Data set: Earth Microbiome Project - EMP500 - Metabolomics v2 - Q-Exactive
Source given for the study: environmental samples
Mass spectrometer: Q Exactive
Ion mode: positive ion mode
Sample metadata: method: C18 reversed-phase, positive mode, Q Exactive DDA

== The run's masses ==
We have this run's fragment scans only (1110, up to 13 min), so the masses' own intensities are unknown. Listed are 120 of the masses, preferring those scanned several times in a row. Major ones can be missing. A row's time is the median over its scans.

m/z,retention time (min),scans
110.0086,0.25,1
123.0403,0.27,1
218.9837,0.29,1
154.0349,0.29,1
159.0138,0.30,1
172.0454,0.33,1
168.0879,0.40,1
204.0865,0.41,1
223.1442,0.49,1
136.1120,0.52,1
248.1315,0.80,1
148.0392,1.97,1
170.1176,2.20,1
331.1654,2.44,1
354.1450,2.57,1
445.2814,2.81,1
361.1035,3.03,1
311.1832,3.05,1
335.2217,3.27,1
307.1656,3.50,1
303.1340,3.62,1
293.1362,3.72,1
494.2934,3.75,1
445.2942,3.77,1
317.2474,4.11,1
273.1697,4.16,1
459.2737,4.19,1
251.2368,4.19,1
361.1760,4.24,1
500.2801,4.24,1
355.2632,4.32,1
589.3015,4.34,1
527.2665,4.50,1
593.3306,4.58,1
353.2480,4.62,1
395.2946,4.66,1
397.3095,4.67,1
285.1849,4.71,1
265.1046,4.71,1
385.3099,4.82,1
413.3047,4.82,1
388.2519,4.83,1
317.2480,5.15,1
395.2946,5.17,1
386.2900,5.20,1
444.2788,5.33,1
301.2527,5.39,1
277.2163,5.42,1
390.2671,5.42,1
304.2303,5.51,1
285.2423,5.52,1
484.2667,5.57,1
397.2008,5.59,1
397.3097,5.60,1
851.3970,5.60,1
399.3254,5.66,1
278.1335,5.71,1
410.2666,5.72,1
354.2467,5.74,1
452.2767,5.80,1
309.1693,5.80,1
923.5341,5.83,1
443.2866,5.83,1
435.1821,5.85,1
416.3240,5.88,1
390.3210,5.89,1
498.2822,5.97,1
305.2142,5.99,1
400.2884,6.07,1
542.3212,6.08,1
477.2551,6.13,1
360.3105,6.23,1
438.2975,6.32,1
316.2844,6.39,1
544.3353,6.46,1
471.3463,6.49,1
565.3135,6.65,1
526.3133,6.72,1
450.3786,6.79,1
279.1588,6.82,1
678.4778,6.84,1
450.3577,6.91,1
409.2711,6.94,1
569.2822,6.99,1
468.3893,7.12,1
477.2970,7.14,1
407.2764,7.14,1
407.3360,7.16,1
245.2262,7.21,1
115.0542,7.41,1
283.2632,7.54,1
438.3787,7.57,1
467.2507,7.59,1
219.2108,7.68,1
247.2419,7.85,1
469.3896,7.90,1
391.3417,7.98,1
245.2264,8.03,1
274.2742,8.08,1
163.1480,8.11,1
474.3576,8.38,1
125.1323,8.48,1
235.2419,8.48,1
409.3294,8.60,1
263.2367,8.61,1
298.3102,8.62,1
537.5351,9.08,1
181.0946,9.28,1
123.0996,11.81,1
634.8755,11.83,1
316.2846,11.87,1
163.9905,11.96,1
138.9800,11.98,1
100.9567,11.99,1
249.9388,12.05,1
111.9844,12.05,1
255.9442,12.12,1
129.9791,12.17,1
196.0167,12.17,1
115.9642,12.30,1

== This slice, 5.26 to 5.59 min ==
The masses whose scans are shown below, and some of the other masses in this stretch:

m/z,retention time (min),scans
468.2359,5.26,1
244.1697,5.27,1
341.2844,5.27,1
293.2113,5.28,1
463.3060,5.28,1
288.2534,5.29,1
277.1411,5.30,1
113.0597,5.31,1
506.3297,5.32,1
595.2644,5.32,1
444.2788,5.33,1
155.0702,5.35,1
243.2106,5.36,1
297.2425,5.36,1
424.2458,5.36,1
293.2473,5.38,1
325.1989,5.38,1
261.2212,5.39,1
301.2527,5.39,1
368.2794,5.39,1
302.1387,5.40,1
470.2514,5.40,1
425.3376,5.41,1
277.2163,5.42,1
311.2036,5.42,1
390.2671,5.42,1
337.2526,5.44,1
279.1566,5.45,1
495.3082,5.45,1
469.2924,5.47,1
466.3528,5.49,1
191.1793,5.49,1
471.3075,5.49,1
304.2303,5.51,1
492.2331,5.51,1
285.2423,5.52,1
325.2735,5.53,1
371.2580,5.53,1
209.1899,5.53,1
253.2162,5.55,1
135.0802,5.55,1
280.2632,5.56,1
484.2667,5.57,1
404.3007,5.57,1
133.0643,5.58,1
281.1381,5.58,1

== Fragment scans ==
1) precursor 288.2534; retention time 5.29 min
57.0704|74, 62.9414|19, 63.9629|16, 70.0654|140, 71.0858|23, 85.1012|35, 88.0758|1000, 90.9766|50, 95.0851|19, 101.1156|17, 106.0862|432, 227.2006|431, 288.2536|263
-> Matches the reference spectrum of Lauryl diethanolamide. Formula C16H33NO3, ion [M+H]+, structure CCCCCCCCCCCC(=O)N(CCO)CCO. Chain isomers are possible. Class: Lipids and lipid-like molecules > Fatty Acyls.
Peak formulas, by exact mass:
  70.0654 = C4H8N+
  71.0858 = C5H11+
  85.1012 = C6H13+
  88.0758 = C4H10NO+
  95.0851 = C7H11+
  106.0862 = C4H12NO2+
  227.2006 = C14H27O2+ loss of C2H7NO
  288.2536 = precursor

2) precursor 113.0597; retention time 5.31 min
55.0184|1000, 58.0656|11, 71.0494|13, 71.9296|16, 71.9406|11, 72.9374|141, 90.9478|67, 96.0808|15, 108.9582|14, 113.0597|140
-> The ion is C6H9O2+. A better scan would help confirm this. (p = 0.97).
Possible structures for C6H10O3 [M+H-H2O]+ (probability):
  0.08 2-hydroxypropyl prop-2-enoate, C=CC(=O)OCC(C)O
  0.03 3-hydroxypropyl prop-2-enoate, C=CC(=O)OCCCO
  0.89 not listed
Peak formulas, by exact mass:
  55.0184 = C3H3O+ loss of C3H6O
  113.0597 = precursor

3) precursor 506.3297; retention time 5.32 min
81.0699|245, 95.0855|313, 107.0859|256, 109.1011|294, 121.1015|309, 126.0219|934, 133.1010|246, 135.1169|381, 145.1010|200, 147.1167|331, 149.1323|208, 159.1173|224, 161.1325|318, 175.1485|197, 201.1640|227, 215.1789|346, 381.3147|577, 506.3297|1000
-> [M+H-2H2O]+ of C29H51NO6S; a weak lead is 3alpha,7alpha-dihydroxy-5beta-cholestan-26-oyl taurine, CC(CCCC(C)C1CCC2C3C(O)CC4CC(O)CCC4(C)C3CCC12C)C(=O)NCCS(=O)(=O)O or something close to it. (p = 0.51). Class: Steroids and steroid derivatives.
Possible structures for C29H51NO6S [M+H-2H2O]+ (probability):
  0.39 3alpha,7alpha-dihydroxy-5beta-cholestan-26-oyl taurine, CC(CCCC(C)C1CCC2C3C(O)CC4CC(O)CCC4(C)C3CCC12C)C(=O)NCCS(=O)(=O)O
  0.61 not listed
Peak formulas, by exact mass:
  81.0699 = C6H9+
  95.0855 = C7H11+
  107.0859 = C8H11+
  109.1011 = C8H13+
  121.1015 = C9H13+
  126.0219 = C2H8NO3S+
  133.1010 = C10H13+
  135.1169 = C10H15+
  145.1010 = C11H13+
  147.1167 = C11H15+
  149.1323 = C11H17+
  159.1173 = C12H15+
  161.1325 = C12H17+
  175.1485 = C13H19+
  201.1640 = C15H21+
  215.1789 = C16H23+
  381.3147 = C27H41O+
  506.3297 = precursor

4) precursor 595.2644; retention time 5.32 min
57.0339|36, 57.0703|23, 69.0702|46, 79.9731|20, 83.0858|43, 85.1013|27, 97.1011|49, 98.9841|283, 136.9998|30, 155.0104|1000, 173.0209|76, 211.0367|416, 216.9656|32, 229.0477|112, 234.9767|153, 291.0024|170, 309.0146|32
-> Candidate ion formulas, none certain: C29H45ClNaO9+, score 0.10.

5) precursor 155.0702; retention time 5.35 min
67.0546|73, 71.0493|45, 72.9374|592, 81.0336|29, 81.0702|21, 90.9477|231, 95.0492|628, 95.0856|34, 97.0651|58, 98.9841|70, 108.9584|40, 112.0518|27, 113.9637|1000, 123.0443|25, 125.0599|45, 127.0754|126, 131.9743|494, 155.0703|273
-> The ion is C8H11O3+. Some main peaks are unassigned, so the spectrum may be mixed.

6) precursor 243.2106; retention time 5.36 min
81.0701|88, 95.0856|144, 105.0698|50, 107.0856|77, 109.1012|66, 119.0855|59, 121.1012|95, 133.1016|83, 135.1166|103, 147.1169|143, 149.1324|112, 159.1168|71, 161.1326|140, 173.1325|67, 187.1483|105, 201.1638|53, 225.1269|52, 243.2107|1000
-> The ion is C18H27+. (p = 1.00).
Peak formulas, by exact mass:
  81.0701 = C6H9+
  95.0856 = C7H11+
  105.0698 = C8H9+
  107.0856 = C8H11+
  109.1012 = C8H13+
  119.0855 = C9H11+
  121.1012 = C9H13+
  133.1016 = C10H13+
  135.1166 = C10H15+
  147.1169 = C11H15+ loss of C7H12
  149.1324 = C11H17+ loss of C7H10
  159.1168 = C12H15+ loss of C6H12
  161.1326 = C12H17+ loss of C6H10
  173.1325 = C13H17+ loss of C5H10
  187.1483 = C14H19+ loss of C4H8
  201.1638 = C15H21+ loss of C3H6
  243.2107 = precursor

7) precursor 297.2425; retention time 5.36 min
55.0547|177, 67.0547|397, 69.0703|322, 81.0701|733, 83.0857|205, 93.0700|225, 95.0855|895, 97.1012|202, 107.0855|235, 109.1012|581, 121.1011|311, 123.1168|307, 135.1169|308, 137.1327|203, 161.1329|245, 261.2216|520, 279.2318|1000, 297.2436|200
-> The ion is C18H33O3+. (p = 1.00).
Peak formulas, by exact mass:
  55.0547 = C4H7+
  67.0547 = C5H7+
  69.0703 = C5H9+
  81.0701 = C6H9+
  83.0857 = C6H11+
  93.0700 = C7H9+
  95.0855 = C7H11+
  97.1012 = C7H13+
  107.0855 = C8H11+
  109.1012 = C8H13+
  121.1011 = C9H13+
  123.1168 = C9H15+
  135.1169 = C10H15+
  137.1327 = C10H17+
  161.1329 = C12H17+
  261.2216 = C18H29O+ loss of 2 H2O
  279.2318 = C18H31O2+ loss of H2O
  297.2436 = precursor

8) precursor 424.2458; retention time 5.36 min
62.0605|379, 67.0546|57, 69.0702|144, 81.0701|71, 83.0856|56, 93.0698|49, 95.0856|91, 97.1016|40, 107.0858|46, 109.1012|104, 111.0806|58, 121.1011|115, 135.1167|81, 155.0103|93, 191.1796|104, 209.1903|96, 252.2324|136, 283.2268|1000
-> Level 3: LPE 14:1 | C19H38NO7P | [M+H]+. Double-bond position and branching are not determined.
Peak formulas, by exact mass:
  62.0605 = C2H8NO+
  67.0546 = C5H7+
  69.0702 = C5H9+
  81.0701 = C6H9+
  83.0856 = C6H11+
  93.0698 = C7H9+
  95.0856 = C7H11+
  97.1016 = C7H13+
  107.0858 = C8H11+
  109.1012 = C8H13+
  111.0806 = C7H11O+
  121.1011 = C9H13+
  135.1167 = C10H15+
  155.0103 = C3H8O5P+
  191.1796 = C14H23+
  209.1903 = C14H25O+
  252.2324 = C16H30NO+
  283.2268 = C17H31O3+

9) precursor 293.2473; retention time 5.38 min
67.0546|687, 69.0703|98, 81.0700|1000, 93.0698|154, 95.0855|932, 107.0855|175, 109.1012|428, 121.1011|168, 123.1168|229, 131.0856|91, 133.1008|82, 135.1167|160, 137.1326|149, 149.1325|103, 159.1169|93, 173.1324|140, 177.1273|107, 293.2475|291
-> A weak lead: FA 18:3 methyl ester, C19H32O2, [M+H]+. (p = 0.59).
Peak formulas, by exact mass:
  67.0546 = C5H7+
  69.0703 = C5H9+
  81.0700 = C6H9+
  93.0698 = C7H9+
  95.0855 = C7H11+
  107.0855 = C8H11+
  109.1012 = C8H13+
  121.1011 = C9H13+
  123.1168 = C9H15+
  131.0856 = C10H11+
  133.1008 = C10H13+
  135.1167 = C10H15+
  137.1326 = C10H17+
  149.1325 = C11H17+
  159.1169 = C12H15+
  177.1273 = C12H17O+
  293.2475 = precursor

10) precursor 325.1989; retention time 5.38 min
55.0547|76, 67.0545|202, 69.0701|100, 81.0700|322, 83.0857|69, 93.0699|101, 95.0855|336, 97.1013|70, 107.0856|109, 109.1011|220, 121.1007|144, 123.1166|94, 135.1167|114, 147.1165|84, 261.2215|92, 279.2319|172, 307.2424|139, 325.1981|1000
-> Tentative composition C16H30NaO5+. This ion alone may not settle the call. (p = 0.84).
Peak formulas, by exact mass:
  55.0547 = C4H7+
  67.0545 = C5H7+
  69.0701 = C5H9+
  81.0700 = C6H9+
  83.0857 = C6H11+
  93.0699 = C7H9+
  95.0855 = C7H11+
  97.1013 = C7H13+
  107.0856 = C8H11+
  109.1011 = C8H13+
  121.1007 = C9H13+
  123.1166 = C9H15+
  135.1167 = C10H15+
  147.1165 = C11H15+
  325.1981 = precursor

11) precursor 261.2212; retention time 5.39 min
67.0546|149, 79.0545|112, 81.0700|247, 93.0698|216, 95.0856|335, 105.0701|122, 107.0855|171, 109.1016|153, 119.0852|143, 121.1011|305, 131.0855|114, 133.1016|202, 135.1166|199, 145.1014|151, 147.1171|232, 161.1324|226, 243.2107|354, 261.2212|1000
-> The ion is C18H29O+. (p = 1.00). Class: Fatty Acyls.
Peak formulas, by exact mass:
  67.0546 = C5H7+
  79.0545 = C6H7+
  81.0700 = C6H9+
  93.0698 = C7H9+
  95.0856 = C7H11+
  105.0701 = C8H9+
  107.0855 = C8H11+
  109.1016 = C8H13+
  119.0852 = C9H11+
  121.1011 = C9H13+
  131.0855 = C10H11+
  133.1016 = C10H13+
  135.1166 = C10H15+
  145.1014 = C11H13+
  147.1171 = C11H15+
  161.1324 = C12H17+
  243.2107 = C18H27+ loss of H2O
  261.2212 = precursor

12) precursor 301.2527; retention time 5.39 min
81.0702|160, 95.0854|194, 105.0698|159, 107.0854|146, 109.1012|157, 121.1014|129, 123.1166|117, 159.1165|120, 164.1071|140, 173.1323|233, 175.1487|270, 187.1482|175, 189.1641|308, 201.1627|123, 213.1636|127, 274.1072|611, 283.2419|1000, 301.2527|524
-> The ion is C21H33O+. (p = 1.00). Class: Steroids and steroid derivatives.
Peak formulas, by exact mass:
  81.0702 = C6H9+
  95.0854 = C7H11+
  105.0698 = C8H9+
  107.0854 = C8H11+
  109.1012 = C8H13+
  121.1014 = C9H13+
  123.1166 = C9H15+
  159.1165 = C12H15+
  173.1323 = C13H17+
  175.1487 = C13H19+
  187.1482 = C14H19+
  189.1641 = C14H21+
  213.1636 = C16H21+ loss of C5H12O
  283.2419 = C21H31+ loss of H2O
  301.2527 = precursor

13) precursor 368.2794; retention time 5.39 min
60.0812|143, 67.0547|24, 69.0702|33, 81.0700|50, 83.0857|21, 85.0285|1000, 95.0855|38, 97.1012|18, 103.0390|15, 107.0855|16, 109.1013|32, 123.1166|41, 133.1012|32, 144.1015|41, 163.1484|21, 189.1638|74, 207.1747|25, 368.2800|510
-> The ion is C21H38NO4+. (p = 1.00). Class: Fatty Acyls.
Peak formulas, by exact mass:
  60.0812 = C3H10N+
  81.0700 = C6H9+
  85.0285 = C4H5O2+
  123.1166 = C9H15+
  144.1015 = C7H14NO2+
  189.1638 = C14H21+
  368.2800 = precursor

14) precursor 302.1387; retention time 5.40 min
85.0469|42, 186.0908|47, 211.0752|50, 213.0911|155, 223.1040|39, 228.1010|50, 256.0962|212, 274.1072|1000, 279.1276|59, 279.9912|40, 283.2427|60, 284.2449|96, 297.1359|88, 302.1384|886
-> C17H20NO4+; most likely C17H19NO4 as [M+H]+. No structure assigned. (p = 0.95).
Peak formulas, by exact mass:
  186.0908 = C12H12NO+
  211.0752 = C14H11O2+ loss of C3H9NO2
  213.0911 = C14H13O2+ loss of C3H7NO2
  228.1010 = C14H14NO2+ loss of C3H6O2
  256.0962 = C15H14NO3+ loss of C2H6O
  274.1072 = C15H16NO4+ loss of C2H4
  302.1384 = precursor

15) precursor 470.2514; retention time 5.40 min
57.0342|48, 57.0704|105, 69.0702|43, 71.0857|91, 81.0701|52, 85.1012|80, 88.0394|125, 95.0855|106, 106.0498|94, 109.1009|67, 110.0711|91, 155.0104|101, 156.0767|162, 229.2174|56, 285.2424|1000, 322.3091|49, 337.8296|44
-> A weak lead: LPS 14:0, C20H40NO9P, [M+H]+. (p = 0.59).
Peak formulas, by exact mass:
  57.0342 = C3H5O+
  57.0704 = C4H9+
  69.0702 = C5H9+
  71.0857 = C5H11+
  81.0701 = C6H9+
  85.1012 = C6H13+
  88.0394 = C3H6NO2+
  95.0855 = C7H11+
  106.0498 = C3H8NO3+
  109.1009 = C8H13+
  155.0104 = C3H8O5P+
  285.2424 = C17H33O3+

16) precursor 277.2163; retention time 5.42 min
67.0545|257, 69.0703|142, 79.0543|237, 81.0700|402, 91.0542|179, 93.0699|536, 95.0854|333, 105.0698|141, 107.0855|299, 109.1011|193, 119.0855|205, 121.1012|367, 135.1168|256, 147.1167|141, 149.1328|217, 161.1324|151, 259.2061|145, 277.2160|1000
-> The ion is C18H29O2+. (p = 1.00).
Peak formulas, by exact mass:
  67.0545 = C5H7+
  69.0703 = C5H9+
  79.0543 = C6H7+
  81.0700 = C6H9+
  91.0542 = C7H7+
  93.0699 = C7H9+
  95.0854 = C7H11+
  105.0698 = C8H9+
  107.0855 = C8H11+
  109.1011 = C8H13+
  119.0855 = C9H11+
  121.1012 = C9H13+
  135.1168 = C10H15+
  147.1167 = C11H15+
  149.1328 = C11H17+
  161.1324 = C12H17+
  259.2061 = C18H27O+ loss of H2O
  277.2160 = precursor

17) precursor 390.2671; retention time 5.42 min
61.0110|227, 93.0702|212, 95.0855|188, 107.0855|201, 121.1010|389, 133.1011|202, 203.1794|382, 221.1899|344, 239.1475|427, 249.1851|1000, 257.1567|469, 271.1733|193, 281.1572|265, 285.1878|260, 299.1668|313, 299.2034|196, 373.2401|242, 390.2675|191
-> Tentative composition C20H40NO4S+. This ion alone may not settle the call. (p = 0.79).
Peak formulas, by exact mass:
  61.0110 = C2H5S+
  93.0702 = C7H9+
  95.0855 = C7H11+
  107.0855 = C8H11+
  121.1010 = C9H13+
  133.1011 = C10H13+
  203.1794 = C15H23+
  221.1899 = C15H25O+
  257.1567 = C14H25O2S+
  271.1733 = C15H27O2S+
  285.1878 = C16H29O2S+
  299.2034 = C17H31O2S+ loss of C3H9NO2
  373.2401 = C20H37O4S+ loss of NH3
  390.2675 = precursor

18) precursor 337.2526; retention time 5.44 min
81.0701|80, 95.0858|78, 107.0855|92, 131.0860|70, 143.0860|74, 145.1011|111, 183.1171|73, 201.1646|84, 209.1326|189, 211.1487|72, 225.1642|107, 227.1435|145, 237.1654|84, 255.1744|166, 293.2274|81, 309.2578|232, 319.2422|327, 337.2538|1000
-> The ion is C24H33O+. (p = 0.90).
Peak formulas, by exact mass:
  81.0701 = C6H9+
  95.0858 = C7H11+
  107.0855 = C8H11+
  131.0860 = C10H11+
  143.0860 = C11H11+
  145.1011 = C11H13+
  183.1171 = C14H15+
  201.1646 = C15H21+
  209.1326 = C16H17+
  211.1487 = C16H19+
  225.1642 = C17H21+
  227.1435 = C16H19O+
  255.1744 = C18H23O+ loss of C6H10
  309.2578 = C23H33+ loss of CO
  319.2422 = C24H31+ loss of H2O
  337.2538 = precursor

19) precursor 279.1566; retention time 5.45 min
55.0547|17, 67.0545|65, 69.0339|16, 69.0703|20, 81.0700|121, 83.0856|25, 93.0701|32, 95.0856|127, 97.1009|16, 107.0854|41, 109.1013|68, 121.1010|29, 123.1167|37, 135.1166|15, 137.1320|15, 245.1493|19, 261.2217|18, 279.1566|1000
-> Tentative composition C14H24NaO4+. (p = 0.56).
Peak formulas, by exact mass:
  55.0547 = C4H7+
  67.0545 = C5H7+
  69.0339 = C4H5O+
  69.0703 = C5H9+
  81.0700 = C6H9+
  83.0856 = C6H11+
  93.0701 = C7H9+
  95.0856 = C7H11+
  97.1009 = C7H13+
  107.0854 = C8H11+
  109.1013 = C8H13+
  121.1010 = C9H13+
  123.1167 = C9H15+
  135.1166 = C10H15+
  137.1320 = C10H17+
  279.1566 = precursor

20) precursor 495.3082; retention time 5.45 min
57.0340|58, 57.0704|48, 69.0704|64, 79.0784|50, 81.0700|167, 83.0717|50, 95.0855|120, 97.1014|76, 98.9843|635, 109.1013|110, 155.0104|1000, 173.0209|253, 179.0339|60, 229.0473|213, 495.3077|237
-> C24H48O8P+; most likely C24H47O8P as [M+H]+. No structure assigned. (p = 0.99).
Peak formulas, by exact mass:
  57.0340 = C3H5O+
  57.0704 = C4H9+
  69.0704 = C5H9+
  81.0700 = C6H9+
  95.0855 = C7H11+
  97.1014 = C7H13+
  98.9843 = H4O4P+
  109.1013 = C8H13+
  155.0104 = C3H8O5P+
  173.0209 = C3H10O6P+
  179.0339 = C9H7O4+
  229.0473 = C6H14O7P+
  495.3077 = precursor

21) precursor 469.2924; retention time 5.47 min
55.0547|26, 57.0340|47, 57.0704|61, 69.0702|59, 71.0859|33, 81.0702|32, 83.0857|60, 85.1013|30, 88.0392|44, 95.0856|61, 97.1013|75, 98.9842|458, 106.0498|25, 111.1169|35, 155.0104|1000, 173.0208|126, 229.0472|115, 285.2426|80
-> [M+H]+ of LPG O-16:1, C22H45O8P. (p = 0.92).
Peak formulas, by exact mass:
  57.0340 = C3H5O+
  57.0704 = C4H9+
  69.0702 = C5H9+
  83.0857 = C6H11+
  95.0856 = C7H11+
  97.1013 = C7H13+
  98.9842 = H4O4P+
  155.0104 = C3H8O5P+
  173.0208 = C3H10O6P+
  229.0472 = C6H14O7P+
  285.2426 = C17H33O3+

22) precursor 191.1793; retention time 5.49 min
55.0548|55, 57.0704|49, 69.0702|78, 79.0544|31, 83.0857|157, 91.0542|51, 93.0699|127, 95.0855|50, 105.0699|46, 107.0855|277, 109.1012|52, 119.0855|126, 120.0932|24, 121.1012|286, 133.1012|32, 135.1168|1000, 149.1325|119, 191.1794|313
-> The ion is C14H23+. (p = 1.00).
Peak formulas, by exact mass:
  55.0548 = C4H7+
  57.0704 = C4H9+
  69.0702 = C5H9+
  83.0857 = C6H11+
  91.0542 = C7H7+
  93.0699 = C7H9+ loss of C7H14
  95.0855 = C7H11+ loss of C7H12
  105.0699 = C8H9+ loss of C6H14
  107.0855 = C8H11+ loss of C6H12
  109.1012 = C8H13+ loss of C6H10
  119.0855 = C9H11+ loss of C5H12
  121.1012 = C9H13+ loss of C5H10
  135.1168 = C10H15+ loss of C4H8
  149.1325 = C11H17+ loss of C3H6
  191.1794 = precursor

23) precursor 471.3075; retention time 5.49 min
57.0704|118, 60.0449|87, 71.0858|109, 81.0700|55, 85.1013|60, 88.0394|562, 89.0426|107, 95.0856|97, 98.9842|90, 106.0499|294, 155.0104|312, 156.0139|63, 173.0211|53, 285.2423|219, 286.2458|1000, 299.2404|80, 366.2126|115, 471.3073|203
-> Tentative composition C27H44NaO5+. This ion alone may not settle the call.

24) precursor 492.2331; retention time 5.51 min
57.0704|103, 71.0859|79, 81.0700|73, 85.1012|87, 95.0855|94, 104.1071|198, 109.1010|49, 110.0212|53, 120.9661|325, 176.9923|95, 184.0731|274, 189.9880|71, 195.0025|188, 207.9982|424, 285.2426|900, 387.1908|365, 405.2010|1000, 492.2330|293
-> A weak lead: LPS 14:0, C20H40NO9P, [M+Na]+. (p = 0.67).
Peak formulas, by exact mass:
  57.0704 = C4H9+
  71.0859 = C5H11+
  81.0700 = C6H9+
  85.1012 = C6H13+
  95.0855 = C7H11+
  104.1071 = C5H14NO+
  109.1010 = C8H13+
  110.0212 = C3H5NNaO2+
  176.9923 = C3H7NaO5P+
  189.9880 = C3H6NNaO5P+
  195.0025 = C3H9NaO6P+
  207.9982 = C3H8NNaO6P+
  285.2426 = C17H33O3+
  387.1908 = C17H33NaO6P+
  405.2010 = C17H35NaO7P+ loss of C3H5NO2
  492.2330 = precursor

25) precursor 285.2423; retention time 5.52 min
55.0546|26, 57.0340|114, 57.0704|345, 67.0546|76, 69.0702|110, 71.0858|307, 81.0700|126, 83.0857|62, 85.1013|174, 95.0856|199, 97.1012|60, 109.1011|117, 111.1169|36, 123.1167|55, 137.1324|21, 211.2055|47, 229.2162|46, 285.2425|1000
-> The ion is C17H33O3+. (p = 1.00). Class: Glycerolipids.
Peak formulas, by exact mass:
  55.0546 = C4H7+
  57.0340 = C3H5O+
  57.0704 = C4H9+
  67.0546 = C5H7+
  69.0702 = C5H9+
  71.0858 = C5H11+
  81.0700 = C6H9+
  83.0857 = C6H11+
  85.1013 = C6H13+
  95.0856 = C7H11+
  97.1012 = C7H13+
  109.1011 = C8H13+
  111.1169 = C8H15+
  123.1167 = C9H15+
  137.1324 = C10H17+
  211.2055 = C14H27O+ loss of C3H6O2
  229.2162 = C14H29O2+ loss of C3H4O
  285.2425 = precursor

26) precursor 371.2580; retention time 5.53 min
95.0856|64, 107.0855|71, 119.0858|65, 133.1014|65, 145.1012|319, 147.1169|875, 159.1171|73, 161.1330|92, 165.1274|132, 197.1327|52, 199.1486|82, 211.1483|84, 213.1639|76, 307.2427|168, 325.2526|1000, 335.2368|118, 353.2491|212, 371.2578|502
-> The ion is C24H35O3+. (p = 1.00). Class: Steroids and steroid derivatives.
Peak formulas, by exact mass:
  95.0856 = C7H11+
  107.0855 = C8H11+
  119.0858 = C9H11+
  133.1014 = C10H13+
  145.1012 = C11H13+
  147.1169 = C11H15+
  159.1171 = C12H15+
  161.1330 = C12H17+
  165.1274 = C11H17O+
  197.1327 = C15H17+
  199.1486 = C15H19+
  211.1483 = C16H19+
  213.1639 = C16H21+
  307.2427 = C23H31+ loss of CH2O2 + H2O
  325.2526 = C23H33O+ loss of CH2O2
  335.2368 = C24H31O+ loss of 2 H2O
  371.2578 = precursor

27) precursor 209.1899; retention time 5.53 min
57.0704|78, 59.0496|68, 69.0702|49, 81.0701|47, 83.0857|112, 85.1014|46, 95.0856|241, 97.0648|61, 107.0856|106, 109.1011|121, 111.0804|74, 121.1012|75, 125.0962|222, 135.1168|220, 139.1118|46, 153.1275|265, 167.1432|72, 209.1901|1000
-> The ion is C14H25O+. (p = 1.00).
Peak formulas, by exact mass:
  57.0704 = C4H9+
  59.0496 = C3H7O+
  69.0702 = C5H9+
  81.0701 = C6H9+
  83.0857 = C6H11+
  85.1014 = C6H13+
  95.0856 = C7H11+
  97.0648 = C6H9O+
  107.0856 = C8H11+
  109.1011 = C8H13+
  111.0804 = C7H11O+ loss of C7H14
  121.1012 = C9H13+ loss of C5H12O
  125.0962 = C8H13O+ loss of C6H12
  135.1168 = C10H15+ loss of C4H10O
  139.1118 = C9H15O+ loss of C5H10
  153.1275 = C10H17O+ loss of C4H8
  167.1432 = C11H19O+ loss of C3H6
  209.1901 = precursor

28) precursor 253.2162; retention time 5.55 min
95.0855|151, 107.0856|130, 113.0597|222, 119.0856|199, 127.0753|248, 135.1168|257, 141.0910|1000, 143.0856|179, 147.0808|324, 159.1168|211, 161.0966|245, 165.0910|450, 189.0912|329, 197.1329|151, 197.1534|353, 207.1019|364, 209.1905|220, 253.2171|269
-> Tentative composition C16H29O2+. (p = 0.60).
Peak formulas, by exact mass:
  95.0855 = C7H11+
  107.0856 = C8H11+
  113.0597 = C6H9O2+
  119.0856 = C9H11+
  127.0753 = C7H11O2+
  135.1168 = C10H15+
  141.0910 = C8H13O2+
  197.1534 = C12H21O2+ loss of C4H8
  209.1905 = C14H25O+ loss of C2H4O
  253.2171 = precursor

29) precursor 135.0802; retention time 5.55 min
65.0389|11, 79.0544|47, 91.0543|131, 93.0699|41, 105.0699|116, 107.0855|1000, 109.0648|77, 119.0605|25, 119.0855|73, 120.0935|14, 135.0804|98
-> The ion is C9H11O+. (p = 1.00). Class: Benzene and substituted derivatives.
Peak formulas, by exact mass:
  79.0544 = C6H7+ loss of C3H4O
  91.0543 = C7H7+ loss of C2H4O
  93.0699 = C7H9+ loss of C2H2O
  105.0699 = C8H9+ loss of CH2O
  107.0855 = C8H11+ loss of CO
  109.0648 = C7H9O+ loss of C2H2
  135.0804 = precursor

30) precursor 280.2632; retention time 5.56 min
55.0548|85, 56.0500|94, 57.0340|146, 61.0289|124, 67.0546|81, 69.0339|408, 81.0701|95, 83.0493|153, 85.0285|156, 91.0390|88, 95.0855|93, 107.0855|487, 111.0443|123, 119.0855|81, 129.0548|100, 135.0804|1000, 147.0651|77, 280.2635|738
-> The ion is C18H34NO+. (p = 0.92).
Peak formulas, by exact mass:
  55.0548 = C4H7+
  56.0500 = C3H6N+
  57.0340 = C3H5O+
  67.0546 = C5H7+
  69.0339 = C4H5O+
  81.0701 = C6H9+
  83.0493 = C5H7O+
  95.0855 = C7H11+
  107.0855 = C8H11+
  119.0855 = C9H11+
  135.0804 = C9H11O+
  280.2635 = precursor

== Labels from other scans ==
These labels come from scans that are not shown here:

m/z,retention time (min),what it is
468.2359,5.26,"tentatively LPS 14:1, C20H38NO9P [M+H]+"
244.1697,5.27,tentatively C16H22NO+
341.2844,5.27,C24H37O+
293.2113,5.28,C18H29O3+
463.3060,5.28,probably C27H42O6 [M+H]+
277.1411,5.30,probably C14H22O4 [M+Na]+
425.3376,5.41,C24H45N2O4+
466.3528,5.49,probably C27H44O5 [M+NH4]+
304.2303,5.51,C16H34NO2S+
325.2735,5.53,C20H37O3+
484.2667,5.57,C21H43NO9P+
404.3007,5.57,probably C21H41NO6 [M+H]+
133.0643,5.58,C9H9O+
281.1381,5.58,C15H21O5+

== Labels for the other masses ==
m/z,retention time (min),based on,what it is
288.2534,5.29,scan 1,"putatively Lauryl diethanolamide or an isomer, C16H33NO3 [M+H]+, usually a lab contaminant"
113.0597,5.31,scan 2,probably C6H9O2+
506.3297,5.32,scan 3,"tentatively 3alpha,7alpha-dihydroxy-5beta-cholestan-26-oyl taurine or an isomer, C29H51NO6S [M+H-2H2O]+"
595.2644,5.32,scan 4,unlabelled
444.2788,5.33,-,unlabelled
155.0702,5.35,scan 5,probably C8H11O3+ (the spectrum may be mixed)
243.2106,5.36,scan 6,C18H27+
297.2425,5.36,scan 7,C18H33O3+
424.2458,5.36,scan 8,"LPE 14:1, C19H38NO7P [M+H]+"
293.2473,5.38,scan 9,"tentatively FA 18:3 methyl ester, C19H32O2 [M+H]+"
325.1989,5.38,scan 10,tentatively C16H30NaO5+
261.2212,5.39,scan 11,C18H29O+
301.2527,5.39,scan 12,C21H33O+
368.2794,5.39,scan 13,C21H38NO4+
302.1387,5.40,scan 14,probably C17H19NO4 [M+H]+
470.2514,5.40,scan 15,"tentatively LPS 14:0, C20H40NO9P [M+H]+"
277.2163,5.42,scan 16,C18H29O2+
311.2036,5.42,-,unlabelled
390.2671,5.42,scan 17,tentatively C20H40NO4S+
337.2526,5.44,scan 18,C24H33O+
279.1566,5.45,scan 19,tentatively C14H24NaO4+
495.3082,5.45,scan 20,probably C24H47O8P [M+H]+
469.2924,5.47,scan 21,"LPG O-16:1, C22H45O8P [M+H]+"
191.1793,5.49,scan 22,C14H23+
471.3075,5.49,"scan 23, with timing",probably [M+Na]+ of the molecule that gives 466.3528 (C27H44O5)
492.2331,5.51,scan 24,"tentatively LPS 14:0, C20H40NO9P [M+Na]+"
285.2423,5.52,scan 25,C17H33O3+
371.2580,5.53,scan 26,C24H35O3+
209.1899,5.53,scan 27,C14H25O+
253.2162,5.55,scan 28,tentatively C16H29O2+
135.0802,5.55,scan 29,C9H11O+
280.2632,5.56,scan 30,C18H34NO+

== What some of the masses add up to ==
- At 5.49 min, 2 masses probably come from one molecule, C27H44O5: 466.3528 [M+NH4]+ and 471.3075 [M+Na]+.